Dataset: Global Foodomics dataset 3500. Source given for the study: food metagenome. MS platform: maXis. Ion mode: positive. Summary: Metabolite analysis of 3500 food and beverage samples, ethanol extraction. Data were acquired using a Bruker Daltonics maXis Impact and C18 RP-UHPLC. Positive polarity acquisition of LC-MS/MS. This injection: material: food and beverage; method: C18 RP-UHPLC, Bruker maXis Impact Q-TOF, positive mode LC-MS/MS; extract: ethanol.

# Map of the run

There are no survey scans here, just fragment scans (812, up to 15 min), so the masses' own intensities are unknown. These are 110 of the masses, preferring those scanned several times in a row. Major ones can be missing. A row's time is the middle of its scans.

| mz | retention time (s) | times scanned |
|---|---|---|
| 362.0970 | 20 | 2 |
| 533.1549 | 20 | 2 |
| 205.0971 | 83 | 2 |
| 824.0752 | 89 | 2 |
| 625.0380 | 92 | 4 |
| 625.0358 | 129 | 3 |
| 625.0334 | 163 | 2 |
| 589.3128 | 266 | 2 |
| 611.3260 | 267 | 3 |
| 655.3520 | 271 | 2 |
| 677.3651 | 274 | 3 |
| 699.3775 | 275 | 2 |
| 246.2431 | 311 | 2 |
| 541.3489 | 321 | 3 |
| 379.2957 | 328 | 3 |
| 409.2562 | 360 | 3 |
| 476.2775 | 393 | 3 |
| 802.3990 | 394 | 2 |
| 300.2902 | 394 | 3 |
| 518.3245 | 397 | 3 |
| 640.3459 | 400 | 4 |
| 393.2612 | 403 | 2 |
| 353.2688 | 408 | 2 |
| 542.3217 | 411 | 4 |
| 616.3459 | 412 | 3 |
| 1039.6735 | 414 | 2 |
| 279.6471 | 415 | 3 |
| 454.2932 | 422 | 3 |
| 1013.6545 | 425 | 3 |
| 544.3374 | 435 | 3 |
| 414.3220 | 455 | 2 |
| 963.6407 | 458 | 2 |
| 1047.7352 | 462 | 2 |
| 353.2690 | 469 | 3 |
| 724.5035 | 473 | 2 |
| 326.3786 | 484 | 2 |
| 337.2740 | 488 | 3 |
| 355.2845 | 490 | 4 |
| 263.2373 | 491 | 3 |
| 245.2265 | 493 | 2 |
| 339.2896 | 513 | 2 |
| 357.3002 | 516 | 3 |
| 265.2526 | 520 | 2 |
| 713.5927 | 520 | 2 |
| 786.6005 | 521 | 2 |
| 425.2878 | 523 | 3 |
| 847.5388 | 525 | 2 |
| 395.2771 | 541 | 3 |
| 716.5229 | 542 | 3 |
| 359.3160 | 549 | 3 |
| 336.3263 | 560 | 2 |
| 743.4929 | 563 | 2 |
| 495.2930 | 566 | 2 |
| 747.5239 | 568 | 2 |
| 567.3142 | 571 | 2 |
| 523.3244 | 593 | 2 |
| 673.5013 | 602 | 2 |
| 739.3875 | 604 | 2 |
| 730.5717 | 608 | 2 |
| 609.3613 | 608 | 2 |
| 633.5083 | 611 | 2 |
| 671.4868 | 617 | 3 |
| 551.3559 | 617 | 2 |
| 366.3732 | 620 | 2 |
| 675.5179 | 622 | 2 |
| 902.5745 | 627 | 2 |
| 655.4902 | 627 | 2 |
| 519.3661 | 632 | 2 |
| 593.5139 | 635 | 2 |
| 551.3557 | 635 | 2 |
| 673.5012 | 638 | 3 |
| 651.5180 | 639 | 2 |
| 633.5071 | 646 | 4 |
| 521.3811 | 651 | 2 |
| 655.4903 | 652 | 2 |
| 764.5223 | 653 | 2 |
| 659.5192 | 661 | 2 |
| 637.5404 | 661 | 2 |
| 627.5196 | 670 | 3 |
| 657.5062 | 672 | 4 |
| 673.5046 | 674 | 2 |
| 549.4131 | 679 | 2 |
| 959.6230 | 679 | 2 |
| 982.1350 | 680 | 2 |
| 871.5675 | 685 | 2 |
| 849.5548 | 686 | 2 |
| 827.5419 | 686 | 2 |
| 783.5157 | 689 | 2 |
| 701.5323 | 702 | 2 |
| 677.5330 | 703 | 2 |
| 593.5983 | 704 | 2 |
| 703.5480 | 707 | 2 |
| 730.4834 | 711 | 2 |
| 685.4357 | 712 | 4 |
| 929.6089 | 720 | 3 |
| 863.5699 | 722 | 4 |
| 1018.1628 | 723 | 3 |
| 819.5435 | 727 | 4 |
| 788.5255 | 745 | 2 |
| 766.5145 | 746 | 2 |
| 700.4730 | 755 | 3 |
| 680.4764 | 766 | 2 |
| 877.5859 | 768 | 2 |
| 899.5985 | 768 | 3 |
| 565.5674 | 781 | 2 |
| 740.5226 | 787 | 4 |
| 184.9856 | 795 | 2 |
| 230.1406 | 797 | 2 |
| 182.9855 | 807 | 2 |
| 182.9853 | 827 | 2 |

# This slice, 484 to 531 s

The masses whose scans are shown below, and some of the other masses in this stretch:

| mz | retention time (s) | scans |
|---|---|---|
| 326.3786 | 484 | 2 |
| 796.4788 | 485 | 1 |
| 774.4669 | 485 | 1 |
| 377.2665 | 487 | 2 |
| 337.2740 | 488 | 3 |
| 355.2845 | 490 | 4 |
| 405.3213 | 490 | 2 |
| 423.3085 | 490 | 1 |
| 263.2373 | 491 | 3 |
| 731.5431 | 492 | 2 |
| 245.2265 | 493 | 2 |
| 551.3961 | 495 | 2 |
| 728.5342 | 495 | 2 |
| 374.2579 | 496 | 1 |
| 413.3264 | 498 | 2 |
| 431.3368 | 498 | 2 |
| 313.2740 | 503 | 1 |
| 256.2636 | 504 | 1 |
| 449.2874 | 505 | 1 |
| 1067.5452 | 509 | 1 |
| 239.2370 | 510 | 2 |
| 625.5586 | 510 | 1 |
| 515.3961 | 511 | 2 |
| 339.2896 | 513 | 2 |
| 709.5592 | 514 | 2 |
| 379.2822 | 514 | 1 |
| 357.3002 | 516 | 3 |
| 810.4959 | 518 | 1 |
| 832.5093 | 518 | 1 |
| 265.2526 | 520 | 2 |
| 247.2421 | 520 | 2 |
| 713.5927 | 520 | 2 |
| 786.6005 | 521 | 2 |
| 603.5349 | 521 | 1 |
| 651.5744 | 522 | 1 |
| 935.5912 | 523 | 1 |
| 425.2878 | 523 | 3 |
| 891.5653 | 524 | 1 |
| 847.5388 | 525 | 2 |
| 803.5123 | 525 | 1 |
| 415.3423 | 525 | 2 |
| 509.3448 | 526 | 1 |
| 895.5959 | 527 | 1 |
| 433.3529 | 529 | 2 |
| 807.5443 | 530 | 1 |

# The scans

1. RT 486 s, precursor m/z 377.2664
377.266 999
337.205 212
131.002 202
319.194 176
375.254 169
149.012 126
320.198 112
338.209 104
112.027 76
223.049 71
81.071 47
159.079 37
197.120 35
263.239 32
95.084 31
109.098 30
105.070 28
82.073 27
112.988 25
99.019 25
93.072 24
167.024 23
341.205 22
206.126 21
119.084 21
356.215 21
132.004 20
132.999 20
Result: Ion formula C21H38NaO4+; adduct and structure open. This ion alone may not settle the call.

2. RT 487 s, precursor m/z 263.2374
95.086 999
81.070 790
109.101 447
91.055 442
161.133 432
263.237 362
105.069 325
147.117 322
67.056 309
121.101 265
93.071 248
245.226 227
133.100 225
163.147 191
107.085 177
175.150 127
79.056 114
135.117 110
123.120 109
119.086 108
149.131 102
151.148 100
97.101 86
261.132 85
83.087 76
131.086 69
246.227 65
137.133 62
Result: Ion formula C18H31O+; adduct and structure open. Confidence 1.00. Likely class: Fatty Acyls.
Fragment ions:
- m/z 81.070 C6H9+
- m/z 91.055 C7H7+
- m/z 93.071 C7H9+
- m/z 95.086 C7H11+
- m/z 97.101 C7H13+
- m/z 105.069 C8H9+
- m/z 107.085 C8H11+
- m/z 109.101 C8H13+
- m/z 119.086 C9H11+
- m/z 121.101 C9H13+
- m/z 131.086 C10H11+
- m/z 135.117 C10H15+
- m/z 137.133 C10H17+
- m/z 147.117 C11H15+
- m/z 151.148 C11H19+
- m/z 161.133 C12H17+
- m/z 245.226 C18H29+ (H2O lost)
- m/z 263.237 C18H31O+ precursor

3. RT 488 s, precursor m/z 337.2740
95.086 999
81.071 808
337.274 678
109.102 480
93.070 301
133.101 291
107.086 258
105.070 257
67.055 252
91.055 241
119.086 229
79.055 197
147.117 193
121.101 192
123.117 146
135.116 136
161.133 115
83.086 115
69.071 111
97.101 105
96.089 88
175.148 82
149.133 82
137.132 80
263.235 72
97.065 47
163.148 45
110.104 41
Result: Tentatively the lipid MG 18:2 (C21H38O4, [M+H-H2O]+). Confidence 0.68.
Fragment ions:
- m/z 67.055 C5H7+
- m/z 79.055 C6H7+
- m/z 81.071 C6H9+
- m/z 83.086 C6H11+
- m/z 91.055 C7H7+
- m/z 93.070 C7H9+
- m/z 95.086 C7H11+
- m/z 97.065 C6H9O+
- m/z 97.101 C7H13+
- m/z 105.070 C8H9+
- m/z 107.086 C8H11+
- m/z 109.102 C8H13+
- m/z 119.086 C9H11+
- m/z 121.101 C9H13+
- m/z 123.117 C9H15+
- m/z 133.101 C10H13+
- m/z 135.116 C10H15+
- m/z 137.132 C10H17+
- m/z 147.117 C11H15+
- m/z 149.133 C11H17+
- m/z 161.133 C12H17+
- m/z 163.148 C12H19+
- m/z 175.148 C13H19+
- m/z 337.274 C21H37O3+ precursor

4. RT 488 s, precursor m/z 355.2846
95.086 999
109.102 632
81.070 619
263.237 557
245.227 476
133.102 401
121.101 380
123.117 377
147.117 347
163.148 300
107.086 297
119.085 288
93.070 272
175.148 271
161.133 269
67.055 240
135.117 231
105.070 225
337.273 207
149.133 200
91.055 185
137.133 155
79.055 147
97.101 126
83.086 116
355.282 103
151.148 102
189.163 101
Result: Comes out with scan 3, and the two masses fit one molecule, C21H38O4, as [M+H-H2O]+ there and [M+H]+ here. The ion is then C21H39O4+.
Fragment ions:
- m/z 67.055 C5H7+
- m/z 81.070 C6H9+
- m/z 83.086 C6H11+
- m/z 91.055 C7H7+
- m/z 93.070 C7H9+
- m/z 95.086 C7H11+
- m/z 97.101 C7H13+
- m/z 105.070 C8H9+
- m/z 107.086 C8H11+
- m/z 109.102 C8H13+
- m/z 119.085 C9H11+
- m/z 121.101 C9H13+
- m/z 123.117 C9H15+
- m/z 133.102 C10H13+
- m/z 135.117 C10H15+
- m/z 137.133 C10H17+
- m/z 147.117 C11H15+
- m/z 149.133 C11H17+
- m/z 151.148 C11H19+
- m/z 161.133 C12H17+
- m/z 163.148 C12H19+
- m/z 175.148 C13H19+
- m/z 189.163 C14H21+
- m/z 245.227 C18H29+
- m/z 263.237 C18H31O+ (C3H8O3 lost)
- m/z 355.282 C21H39O4+ precursor

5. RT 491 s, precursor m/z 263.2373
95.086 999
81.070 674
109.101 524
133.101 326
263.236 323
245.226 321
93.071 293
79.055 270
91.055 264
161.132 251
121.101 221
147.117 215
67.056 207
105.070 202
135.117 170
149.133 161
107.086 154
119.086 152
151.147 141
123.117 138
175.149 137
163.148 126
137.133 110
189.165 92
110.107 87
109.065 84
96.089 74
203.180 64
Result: Ion formula C18H31O+; adduct and structure open. Confidence 1.00. Likely class: Fatty Acyls.
Fragment ions:
- m/z 79.055 C6H7+
- m/z 81.070 C6H9+
- m/z 91.055 C7H7+
- m/z 93.071 C7H9+
- m/z 95.086 C7H11+
- m/z 105.070 C8H9+
- m/z 107.086 C8H11+
- m/z 109.065 C7H9O+
- m/z 109.101 C8H13+
- m/z 119.086 C9H11+
- m/z 121.101 C9H13+
- m/z 123.117 C9H15+
- m/z 133.101 C10H13+
- m/z 135.117 C10H15+
- m/z 137.133 C10H17+
- m/z 147.117 C11H15+
- m/z 149.133 C11H17+
- m/z 161.132 C12H17+
- m/z 163.148 C12H19+
- m/z 175.149 C13H19+ (C5H12O lost)
- m/z 189.165 C14H21+ (C4H10O lost)
- m/z 203.180 C15H23+ (C3H8O lost)
- m/z 263.236 C18H31O+ precursor

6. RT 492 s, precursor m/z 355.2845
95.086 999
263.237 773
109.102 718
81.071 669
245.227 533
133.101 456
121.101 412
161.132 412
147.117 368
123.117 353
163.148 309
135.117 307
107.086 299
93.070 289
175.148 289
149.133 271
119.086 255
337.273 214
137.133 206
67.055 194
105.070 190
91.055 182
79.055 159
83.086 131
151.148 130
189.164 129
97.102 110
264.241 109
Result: Elutes with scan 3, and the two masses fit one molecule, C21H38O4, as [M+H-H2O]+ there and [M+H]+ here. That would make the ion C21H39O4+.
Fragment ions:
- m/z 67.055 C5H7+
- m/z 79.055 C6H7+
- m/z 81.071 C6H9+
- m/z 83.086 C6H11+
- m/z 91.055 C7H7+
- m/z 93.070 C7H9+
- m/z 95.086 C7H11+
- m/z 97.102 C7H13+
- m/z 105.070 C8H9+
- m/z 107.086 C8H11+
- m/z 109.102 C8H13+
- m/z 119.086 C9H11+
- m/z 121.101 C9H13+
- m/z 123.117 C9H15+
- m/z 133.101 C10H13+
- m/z 135.117 C10H15+
- m/z 137.133 C10H17+
- m/z 147.117 C11H15+
- m/z 149.133 C11H17+
- m/z 151.148 C11H19+
- m/z 161.132 C12H17+
- m/z 163.148 C12H19+
- m/z 175.148 C13H19+
- m/z 189.164 C14H21+
- m/z 245.227 C18H29+
- m/z 263.237 C18H31O+ (C3H8O3 lost)
- m/z 337.273 C21H37O3+ (H2O lost)

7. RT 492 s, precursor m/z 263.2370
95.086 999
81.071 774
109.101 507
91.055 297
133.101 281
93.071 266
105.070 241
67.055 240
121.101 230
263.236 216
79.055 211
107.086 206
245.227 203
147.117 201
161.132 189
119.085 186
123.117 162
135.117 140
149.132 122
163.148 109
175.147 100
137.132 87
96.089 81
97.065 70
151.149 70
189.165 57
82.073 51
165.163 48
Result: Ion formula C18H31O+; adduct and structure open. Confidence 1.00. Likely class: Fatty Acyls.
Fragment ions:
- m/z 67.055 C5H7+
- m/z 79.055 C6H7+
- m/z 81.071 C6H9+
- m/z 91.055 C7H7+
- m/z 93.071 C7H9+
- m/z 95.086 C7H11+
- m/z 97.065 C6H9O+
- m/z 105.070 C8H9+
- m/z 107.086 C8H11+
- m/z 109.101 C8H13+
- m/z 119.085 C9H11+
- m/z 121.101 C9H13+
- m/z 123.117 C9H15+
- m/z 133.101 C10H13+
- m/z 135.117 C10H15+
- m/z 137.132 C10H17+
- m/z 147.117 C11H15+
- m/z 149.132 C11H17+
- m/z 151.149 C11H19+
- m/z 161.132 C12H17+
- m/z 163.148 C12H19+
- m/z 165.163 C12H21+ (C6H10O lost)
- m/z 189.165 C14H21+ (C4H10O lost)
- m/z 245.227 C18H29+ (H2O lost)
- m/z 263.236 C18H31O+ precursor

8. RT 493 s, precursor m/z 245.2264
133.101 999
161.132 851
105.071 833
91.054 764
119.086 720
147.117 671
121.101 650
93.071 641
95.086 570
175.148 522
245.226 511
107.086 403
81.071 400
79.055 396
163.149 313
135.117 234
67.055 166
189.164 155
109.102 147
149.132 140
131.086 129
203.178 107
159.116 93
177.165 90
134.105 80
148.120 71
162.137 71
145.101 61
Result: Ion formula C18H29+; adduct and structure open. Confidence 1.00.
Fragment ions:
- m/z 79.055 C6H7+
- m/z 81.071 C6H9+
- m/z 91.054 C7H7+
- m/z 93.071 C7H9+
- m/z 95.086 C7H11+
- m/z 105.071 C8H9+
- m/z 107.086 C8H11+
- m/z 109.102 C8H13+
- m/z 119.086 C9H11+
- m/z 121.101 C9H13+
- m/z 131.086 C10H11+
- m/z 133.101 C10H13+
- m/z 135.117 C10H15+
- m/z 145.101 C11H13+
- m/z 147.117 C11H15+ (C7H14 lost)
- m/z 149.132 C11H17+ (C7H12 lost)
- m/z 161.132 C12H17+ (C6H12 lost)
- m/z 163.149 C12H19+ (C6H10 lost)
- m/z 175.148 C13H19+ (C5H10 lost)
- m/z 189.164 C14H21+ (C4H8 lost)
- m/z 245.226 C18H29+ precursor

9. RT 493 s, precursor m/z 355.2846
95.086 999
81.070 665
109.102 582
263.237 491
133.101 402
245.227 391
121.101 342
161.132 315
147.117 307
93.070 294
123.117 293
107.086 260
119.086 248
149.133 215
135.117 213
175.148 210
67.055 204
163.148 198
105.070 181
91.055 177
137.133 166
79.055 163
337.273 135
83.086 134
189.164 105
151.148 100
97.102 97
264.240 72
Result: Elutes with scan 3, and together they fit one molecule, C21H38O4, as [M+H-H2O]+ there and [M+H]+ here. So this ion is probably C21H39O4+.
Fragment ions:
- m/z 79.055 C6H7+
- m/z 81.070 C6H9+
- m/z 83.086 C6H11+
- m/z 91.055 C7H7+
- m/z 93.070 C7H9+
- m/z 95.086 C7H11+
- m/z 97.102 C7H13+
- m/z 105.070 C8H9+
- m/z 107.086 C8H11+
- m/z 109.102 C8H13+
- m/z 119.086 C9H11+
- m/z 121.101 C9H13+
- m/z 123.117 C9H15+
- m/z 133.101 C10H13+
- m/z 135.117 C10H15+
- m/z 137.133 C10H17+
- m/z 147.117 C11H15+
- m/z 149.133 C11H17+
- m/z 151.148 C11H19+
- m/z 161.132 C12H17+
- m/z 163.148 C12H19+
- m/z 175.148 C13H19+
- m/z 189.164 C14H21+
- m/z 245.227 C18H29+
- m/z 263.237 C18H31O+ (C3H8O3 lost)
- m/z 337.273 C21H37O3+ (H2O lost)

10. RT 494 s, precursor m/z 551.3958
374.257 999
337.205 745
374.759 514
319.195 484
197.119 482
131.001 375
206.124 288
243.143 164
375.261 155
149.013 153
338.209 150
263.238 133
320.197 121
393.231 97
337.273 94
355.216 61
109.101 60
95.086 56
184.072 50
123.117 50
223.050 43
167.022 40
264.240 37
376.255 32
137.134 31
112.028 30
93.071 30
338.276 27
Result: Low-mass fragments fit 123.117 C9H15+, 109.101 C8H13+. Formula: undetermined. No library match.

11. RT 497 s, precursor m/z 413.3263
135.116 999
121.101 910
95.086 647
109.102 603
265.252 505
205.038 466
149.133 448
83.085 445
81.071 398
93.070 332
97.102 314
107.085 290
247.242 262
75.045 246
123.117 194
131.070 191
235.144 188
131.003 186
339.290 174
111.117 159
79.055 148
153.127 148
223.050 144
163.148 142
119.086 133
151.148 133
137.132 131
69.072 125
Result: C24H45O5+; most likely C24H44O5 as [M+H]+. No structure assigned. Confidence 0.99. Likely class: Glycerolipids.
Fragment ions:
- m/z 75.045 C3H7O2+
- m/z 79.055 C6H7+
- m/z 81.071 C6H9+
- m/z 83.085 C6H11+
- m/z 93.070 C7H9+
- m/z 95.086 C7H11+
- m/z 97.102 C7H13+
- m/z 107.085 C8H11+
- m/z 109.102 C8H13+
- m/z 111.117 C8H15+
- m/z 119.086 C9H11+
- m/z 121.101 C9H13+
- m/z 123.117 C9H15+
- m/z 131.070 C6H11O3+
- m/z 135.116 C10H15+
- m/z 149.133 C11H17+
- m/z 151.148 C11H19+
- m/z 153.127 C10H17O+
- m/z 163.148 C12H19+
- m/z 247.242 C18H31+
- m/z 339.290 C21H39O3+ (C3H6O2 lost)

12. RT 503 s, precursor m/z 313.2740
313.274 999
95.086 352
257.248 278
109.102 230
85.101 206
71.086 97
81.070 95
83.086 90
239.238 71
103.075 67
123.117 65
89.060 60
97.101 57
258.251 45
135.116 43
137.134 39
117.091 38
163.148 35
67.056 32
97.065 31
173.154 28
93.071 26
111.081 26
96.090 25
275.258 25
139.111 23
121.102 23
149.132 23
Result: Ion formula C19H37O3+; adduct and structure open. Confidence 1.00. Likely class: Glycerolipids.
Fragment ions:
- m/z 71.086 C5H11+
- m/z 81.070 C6H9+
- m/z 83.086 C6H11+
- m/z 85.101 C6H13+
- m/z 93.071 C7H9+
- m/z 95.086 C7H11+
- m/z 97.065 C6H9O+
- m/z 97.101 C7H13+
- m/z 103.075 C5H11O2+
- m/z 109.102 C8H13+
- m/z 111.081 C7H11O+
- m/z 117.091 C6H13O2+
- m/z 121.102 C9H13+
- m/z 123.117 C9H15+
- m/z 135.116 C10H15+
- m/z 139.111 C9H15O+
- m/z 149.132 C11H17+
- m/z 163.148 C12H19+
- m/z 173.154 C10H21O2+
- m/z 239.238 C16H31O+ (C3H6O2 lost)
- m/z 257.248 C16H33O2+ (C3H4O lost)
- m/z 275.258 C16H35O3+ (C3H2 lost)
- m/z 313.274 C19H37O3+ precursor

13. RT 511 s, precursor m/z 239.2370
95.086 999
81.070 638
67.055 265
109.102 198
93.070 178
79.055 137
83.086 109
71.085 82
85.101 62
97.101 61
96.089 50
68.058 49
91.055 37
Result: Ion formula C16H31O+; adduct and structure open. Confidence 1.00. Likely class: Fatty Acyls.
Fragment ions:
- m/z 67.055 C5H7+
- m/z 71.085 C5H11+
- m/z 79.055 C6H7+
- m/z 81.070 C6H9+
- m/z 83.086 C6H11+
- m/z 85.101 C6H13+
- m/z 93.070 C7H9+
- m/z 95.086 C7H11+
- m/z 97.101 C7H13+
- m/z 109.102 C8H13+

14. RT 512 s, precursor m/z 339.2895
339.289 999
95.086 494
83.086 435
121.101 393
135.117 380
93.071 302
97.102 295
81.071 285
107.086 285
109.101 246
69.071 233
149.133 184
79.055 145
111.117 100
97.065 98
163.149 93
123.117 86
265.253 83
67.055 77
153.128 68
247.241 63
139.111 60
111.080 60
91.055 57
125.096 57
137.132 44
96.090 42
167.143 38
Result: Ion formula C21H39O3+; adduct and structure open. Confidence 1.00. Likely class: Glycerolipids.
Fragment ions:
- m/z 67.055 C5H7+
- m/z 69.071 C5H9+
- m/z 79.055 C6H7+
- m/z 81.071 C6H9+
- m/z 83.086 C6H11+
- m/z 91.055 C7H7+
- m/z 93.071 C7H9+
- m/z 95.086 C7H11+
- m/z 97.065 C6H9O+
- m/z 97.102 C7H13+
- m/z 107.086 C8H11+
- m/z 109.101 C8H13+
- m/z 111.080 C7H11O+
- m/z 111.117 C8H15+
- m/z 121.101 C9H13+
- m/z 123.117 C9H15+
- m/z 125.096 C8H13O+
- m/z 135.117 C10H15+
- m/z 137.132 C10H17+
- m/z 149.133 C11H17+
- m/z 153.128 C10H17O+
- m/z 163.149 C12H19+
- m/z 167.143 C11H19O+
- m/z 265.253 C18H33O+ (C3H6O2 lost)
- m/z 339.289 C21H39O3+ precursor

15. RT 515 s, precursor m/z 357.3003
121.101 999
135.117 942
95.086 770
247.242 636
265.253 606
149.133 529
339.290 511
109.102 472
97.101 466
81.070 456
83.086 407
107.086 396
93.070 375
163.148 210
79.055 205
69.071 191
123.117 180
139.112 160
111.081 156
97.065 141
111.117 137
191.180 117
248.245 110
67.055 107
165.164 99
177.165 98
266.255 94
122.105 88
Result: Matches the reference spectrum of MG 18:1: C21H40O4, ion [M+H]+. The chain is known only by its carbons and double bonds. Belongs to monoacylglycerol.
Fragment ions:
- m/z 81.070 C6H9+
- m/z 83.086 C6H11+
- m/z 93.070 C7H9+
- m/z 95.086 C7H11+
- m/z 97.065 C6H9O+
- m/z 97.101 C7H13+
- m/z 107.086 C8H11+
- m/z 109.102 C8H13+
- m/z 111.081 C7H11O+
- m/z 111.117 C8H15+
- m/z 121.101 C9H13+
- m/z 123.117 C9H15+
- m/z 135.117 C10H15+
- m/z 139.112 C9H15O+
- m/z 149.133 C11H17+
- m/z 163.148 C12H19+
- m/z 165.164 C12H21+
- m/z 177.165 C13H21+
- m/z 191.180 C14H23+
- m/z 247.242 C18H31+
- m/z 265.253 C18H33O+ (C3H8O3 lost)
- m/z 339.290 C21H39O3+ (H2O lost)

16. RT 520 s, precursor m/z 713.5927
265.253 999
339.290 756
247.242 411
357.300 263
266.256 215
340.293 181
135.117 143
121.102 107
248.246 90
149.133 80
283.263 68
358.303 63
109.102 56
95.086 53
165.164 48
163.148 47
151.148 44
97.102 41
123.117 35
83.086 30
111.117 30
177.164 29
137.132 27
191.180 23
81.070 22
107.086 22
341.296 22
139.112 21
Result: Elutes with scan 15, and together they fit one molecule, C21H40O4, as [M+H]+ there and [2M+H]+ here. The ion is then C42H81O8+.
Fragment ions:
- m/z 95.086 C7H11+
- m/z 97.102 C7H13+
- m/z 109.102 C8H13+
- m/z 121.102 C9H13+
- m/z 135.117 C10H15+
- m/z 149.133 C11H17+
- m/z 151.148 C11H19+
- m/z 163.148 C12H19+
- m/z 165.164 C12H21+
- m/z 247.242 C18H31+
- m/z 265.253 C18H33O+
- m/z 283.263 C18H35O2+
- m/z 339.290 C21H39O3+
- m/z 357.300 C21H41O4+

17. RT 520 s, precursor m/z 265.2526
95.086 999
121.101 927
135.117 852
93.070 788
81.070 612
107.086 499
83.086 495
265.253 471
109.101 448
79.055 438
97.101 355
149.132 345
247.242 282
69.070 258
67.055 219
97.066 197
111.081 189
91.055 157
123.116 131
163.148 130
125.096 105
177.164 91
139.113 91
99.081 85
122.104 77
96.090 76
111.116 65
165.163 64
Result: Ion formula C18H33O+; adduct and structure open. Possibly formed in the source. Confidence 1.00.
Fragment ions:
- m/z 67.055 C5H7+
- m/z 69.070 C5H9+
- m/z 79.055 C6H7+
- m/z 81.070 C6H9+
- m/z 83.086 C6H11+
- m/z 91.055 C7H7+
- m/z 93.070 C7H9+
- m/z 95.086 C7H11+
- m/z 97.066 C6H9O+
- m/z 97.101 C7H13+
- m/z 99.081 C6H11O+
- m/z 107.086 C8H11+
- m/z 109.101 C8H13+
- m/z 111.081 C7H11O+
- m/z 121.101 C9H13+
- m/z 123.116 C9H15+
- m/z 125.096 C8H13O+
- m/z 135.117 C10H15+
- m/z 139.113 C9H15O+
- m/z 149.132 C11H17+
- m/z 163.148 C12H19+
- m/z 177.164 C13H21+ (C5H12O lost)
- m/z 247.242 C18H31+ (H2O lost)
- m/z 265.253 C18H33O+ precursor

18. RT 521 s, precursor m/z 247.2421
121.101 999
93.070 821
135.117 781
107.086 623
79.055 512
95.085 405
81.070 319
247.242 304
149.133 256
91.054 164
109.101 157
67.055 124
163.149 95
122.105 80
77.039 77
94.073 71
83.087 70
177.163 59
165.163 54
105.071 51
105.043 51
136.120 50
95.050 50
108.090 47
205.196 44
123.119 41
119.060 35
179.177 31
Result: Ion formula C18H31+; adduct and structure open. Confidence 1.00.
Fragment ions:
- m/z 67.055 C5H7+
- m/z 77.039 C6H5+
- m/z 79.055 C6H7+
- m/z 81.070 C6H9+
- m/z 91.054 C7H7+
- m/z 93.070 C7H9+
- m/z 95.085 C7H11+
- m/z 105.071 C8H9+
- m/z 107.086 C8H11+
- m/z 109.101 C8H13+
- m/z 121.101 C9H13+
- m/z 135.117 C10H15+
- m/z 149.133 C11H17+ (C7H14 lost)
- m/z 163.149 C12H19+ (C6H12 lost)
- m/z 165.163 C12H21+ (C6H10 lost)
- m/z 205.196 C15H25+ (C3H6 lost)
- m/z 247.242 C18H31+ precursor

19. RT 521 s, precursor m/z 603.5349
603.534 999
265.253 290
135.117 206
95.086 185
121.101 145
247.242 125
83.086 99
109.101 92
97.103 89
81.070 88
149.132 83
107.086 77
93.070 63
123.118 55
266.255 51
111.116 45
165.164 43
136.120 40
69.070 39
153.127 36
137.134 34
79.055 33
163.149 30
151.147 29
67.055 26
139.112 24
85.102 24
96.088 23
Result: C39H71O4+; most likely C39H72O5 as [M+H-H2O]+. No structure assigned. Confidence 0.93. Likely class: Glycerolipids.
Fragment ions:
- m/z 67.055 C5H7+
- m/z 69.070 C5H9+
- m/z 79.055 C6H7+
- m/z 81.070 C6H9+
- m/z 83.086 C6H11+
- m/z 85.102 C6H13+
- m/z 93.070 C7H9+
- m/z 95.086 C7H11+
- m/z 107.086 C8H11+
- m/z 109.101 C8H13+
- m/z 121.101 C9H13+
- m/z 123.118 C9H15+
- m/z 135.117 C10H15+
- m/z 139.112 C9H15O+
- m/z 153.127 C10H17O+
- m/z 163.149 C12H19+
- m/z 165.164 C12H21+
- m/z 247.242 C18H31+
- m/z 265.253 C18H33O+
- m/z 603.534 C39H71O4+ precursor

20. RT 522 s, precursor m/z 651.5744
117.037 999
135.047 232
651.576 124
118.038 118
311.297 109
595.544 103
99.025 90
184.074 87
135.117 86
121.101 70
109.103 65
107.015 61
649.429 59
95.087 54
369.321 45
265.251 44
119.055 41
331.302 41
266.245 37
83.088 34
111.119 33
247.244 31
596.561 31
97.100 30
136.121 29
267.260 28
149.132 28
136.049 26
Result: Low-mass fragments fit 135.117 C10H15+, 121.101 C9H13+. Formula: undetermined. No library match.

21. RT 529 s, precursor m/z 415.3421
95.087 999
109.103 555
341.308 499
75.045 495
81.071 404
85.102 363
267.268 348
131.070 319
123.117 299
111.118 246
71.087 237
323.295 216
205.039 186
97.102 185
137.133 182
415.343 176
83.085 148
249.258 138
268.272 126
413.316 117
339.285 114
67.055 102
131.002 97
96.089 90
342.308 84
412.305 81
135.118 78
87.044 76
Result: Ion formula C24H47O5+; adduct and structure open. This ion alone may not settle the call. Confidence 0.95.
Fragment ions:
- m/z 67.055 C5H7+
- m/z 71.087 C5H11+
- m/z 75.045 C3H7O2+
- m/z 81.071 C6H9+
- m/z 83.085 C6H11+
- m/z 85.102 C6H13+
- m/z 87.044 C4H7O2+
- m/z 97.102 C7H13+
- m/z 111.118 C8H15+
- m/z 123.117 C9H15+
- m/z 131.070 C6H11O3+
- m/z 135.118 C10H15+
- m/z 137.133 C10H17+
- m/z 249.258 C18H33+
- m/z 323.295 C21H39O2+ (C3H8O3 lost)
- m/z 415.343 C24H47O5+ precursor

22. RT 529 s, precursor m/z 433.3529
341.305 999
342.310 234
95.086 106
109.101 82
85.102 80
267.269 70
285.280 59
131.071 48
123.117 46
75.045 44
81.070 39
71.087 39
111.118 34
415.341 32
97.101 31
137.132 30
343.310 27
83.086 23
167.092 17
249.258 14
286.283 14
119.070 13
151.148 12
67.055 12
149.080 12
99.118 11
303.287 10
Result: [M+H]+ of C24H48O6; a weak lead is 3-(2,3-Dihydroxypropoxy)-2-hydroxypropyl stearate, CCCCCCCCCCCCCCCCCC(=O)OCC(O)COCC(O)CO or something close to it. Confidence 0.55. Likely class: Glycerolipids.
Fragment ions:
- m/z 75.045 C3H7O2+
- m/z 85.102 C6H13+
- m/z 95.086 C7H11+
- m/z 109.101 C8H13+
- m/z 123.117 C9H15+
- m/z 131.071 C6H11O3+
- m/z 267.269 C18H35O+
- m/z 285.280 C18H37O2+
- m/z 341.305 C21H41O3+ (C3H8O3 lost)

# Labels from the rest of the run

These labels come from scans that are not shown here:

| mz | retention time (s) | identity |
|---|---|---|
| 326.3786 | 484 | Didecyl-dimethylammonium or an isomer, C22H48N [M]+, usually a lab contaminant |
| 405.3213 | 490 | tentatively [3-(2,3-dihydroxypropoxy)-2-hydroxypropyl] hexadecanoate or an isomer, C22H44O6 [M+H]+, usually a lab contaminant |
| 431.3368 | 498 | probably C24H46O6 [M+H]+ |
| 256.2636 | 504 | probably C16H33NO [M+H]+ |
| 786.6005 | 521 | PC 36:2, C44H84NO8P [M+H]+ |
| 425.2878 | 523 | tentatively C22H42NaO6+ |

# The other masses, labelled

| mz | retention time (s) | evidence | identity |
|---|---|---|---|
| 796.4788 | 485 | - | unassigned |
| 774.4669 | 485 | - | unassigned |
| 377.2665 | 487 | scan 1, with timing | probably [M+Na]+ of the molecule that gives 337.2740 (tentatively MG 18:2) |
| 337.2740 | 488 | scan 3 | tentatively MG 18:2, C21H38O4 [M+H-H2O]+ |
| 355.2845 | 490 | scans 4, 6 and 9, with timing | probably [M+H]+ of the molecule that gives 337.2740 (tentatively MG 18:2) |
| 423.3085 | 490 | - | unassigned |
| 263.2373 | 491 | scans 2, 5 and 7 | C18H31O+ |
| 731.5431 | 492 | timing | probably [2M+Na]+ of the molecule that gives 337.2740 (tentatively MG 18:2) |
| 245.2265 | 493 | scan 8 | C18H29+ |
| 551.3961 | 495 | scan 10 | unassigned |
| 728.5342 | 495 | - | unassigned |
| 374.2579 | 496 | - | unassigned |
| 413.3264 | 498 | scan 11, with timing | probably [M+H-H2O]+ of the molecule that gives 431.3368 (C24H46O6) |
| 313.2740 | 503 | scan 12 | C19H37O3+ |
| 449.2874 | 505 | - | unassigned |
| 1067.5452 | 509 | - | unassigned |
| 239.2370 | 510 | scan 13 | C16H31O+ |
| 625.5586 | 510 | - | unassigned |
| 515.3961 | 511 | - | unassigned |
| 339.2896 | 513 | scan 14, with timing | probably [M+H-H2O]+ of the molecule that gives 357.3002 (putatively MG 18:1) |
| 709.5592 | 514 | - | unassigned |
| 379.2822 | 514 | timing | probably [M+Na]+ of the molecule that gives 357.3002 (putatively MG 18:1) |
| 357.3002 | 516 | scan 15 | putatively MG 18:1, C21H40O4 [M+H]+ |
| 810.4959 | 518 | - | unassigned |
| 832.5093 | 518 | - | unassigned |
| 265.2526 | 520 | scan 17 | C18H33O+ |
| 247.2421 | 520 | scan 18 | C18H31+ |
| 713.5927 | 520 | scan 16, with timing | probably [2M+H]+ of the molecule that gives 357.3002 (putatively MG 18:1) |
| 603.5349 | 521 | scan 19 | probably C39H72O5 [M+H-H2O]+ |
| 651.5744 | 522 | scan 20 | unassigned |
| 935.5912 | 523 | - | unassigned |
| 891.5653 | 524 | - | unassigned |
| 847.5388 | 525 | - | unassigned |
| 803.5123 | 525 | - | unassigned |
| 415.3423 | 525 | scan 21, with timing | probably [M+H-H2O]+ of the molecule that gives 433.3529 (C24H48O6), usually a lab contaminant |
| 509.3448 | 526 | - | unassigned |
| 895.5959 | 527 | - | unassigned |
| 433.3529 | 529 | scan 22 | tentatively 3-(2,3-Dihydroxypropoxy)-2-hydroxypropyl stearate or an isomer, C24H48O6 [M+H]+, usually a lab contaminant |
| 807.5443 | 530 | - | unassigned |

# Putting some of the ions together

- At 488 s, 4 masses probably come from one molecule, tentatively MG 18:2 (C21H38O4): 337.2740 [M+H-H2O]+, 355.2845 [M+H]+, 377.2665 [M+Na]+ and 731.5431 [2M+Na]+.
- At 498 s, 2 masses probably come from one molecule, C24H46O6: 431.3368 [M+H]+ and 413.3264 [M+H-H2O]+.
- At 516 s, 4 masses probably come from one molecule, putatively MG 18:1 (C21H40O4): 357.3002 [M+H]+, 379.2822 [M+Na]+, 339.2896 [M+H-H2O]+ and 713.5927 [2M+H]+.
- At 529 s, 2 masses probably come from one molecule, tentatively 3-(2,3-Dihydroxypropoxy)-2-hydroxypropyl stearate or an isomer (C24H48O6), usually a lab contaminant: 433.3529 [M+H]+ and 415.3423 [M+H-H2O]+.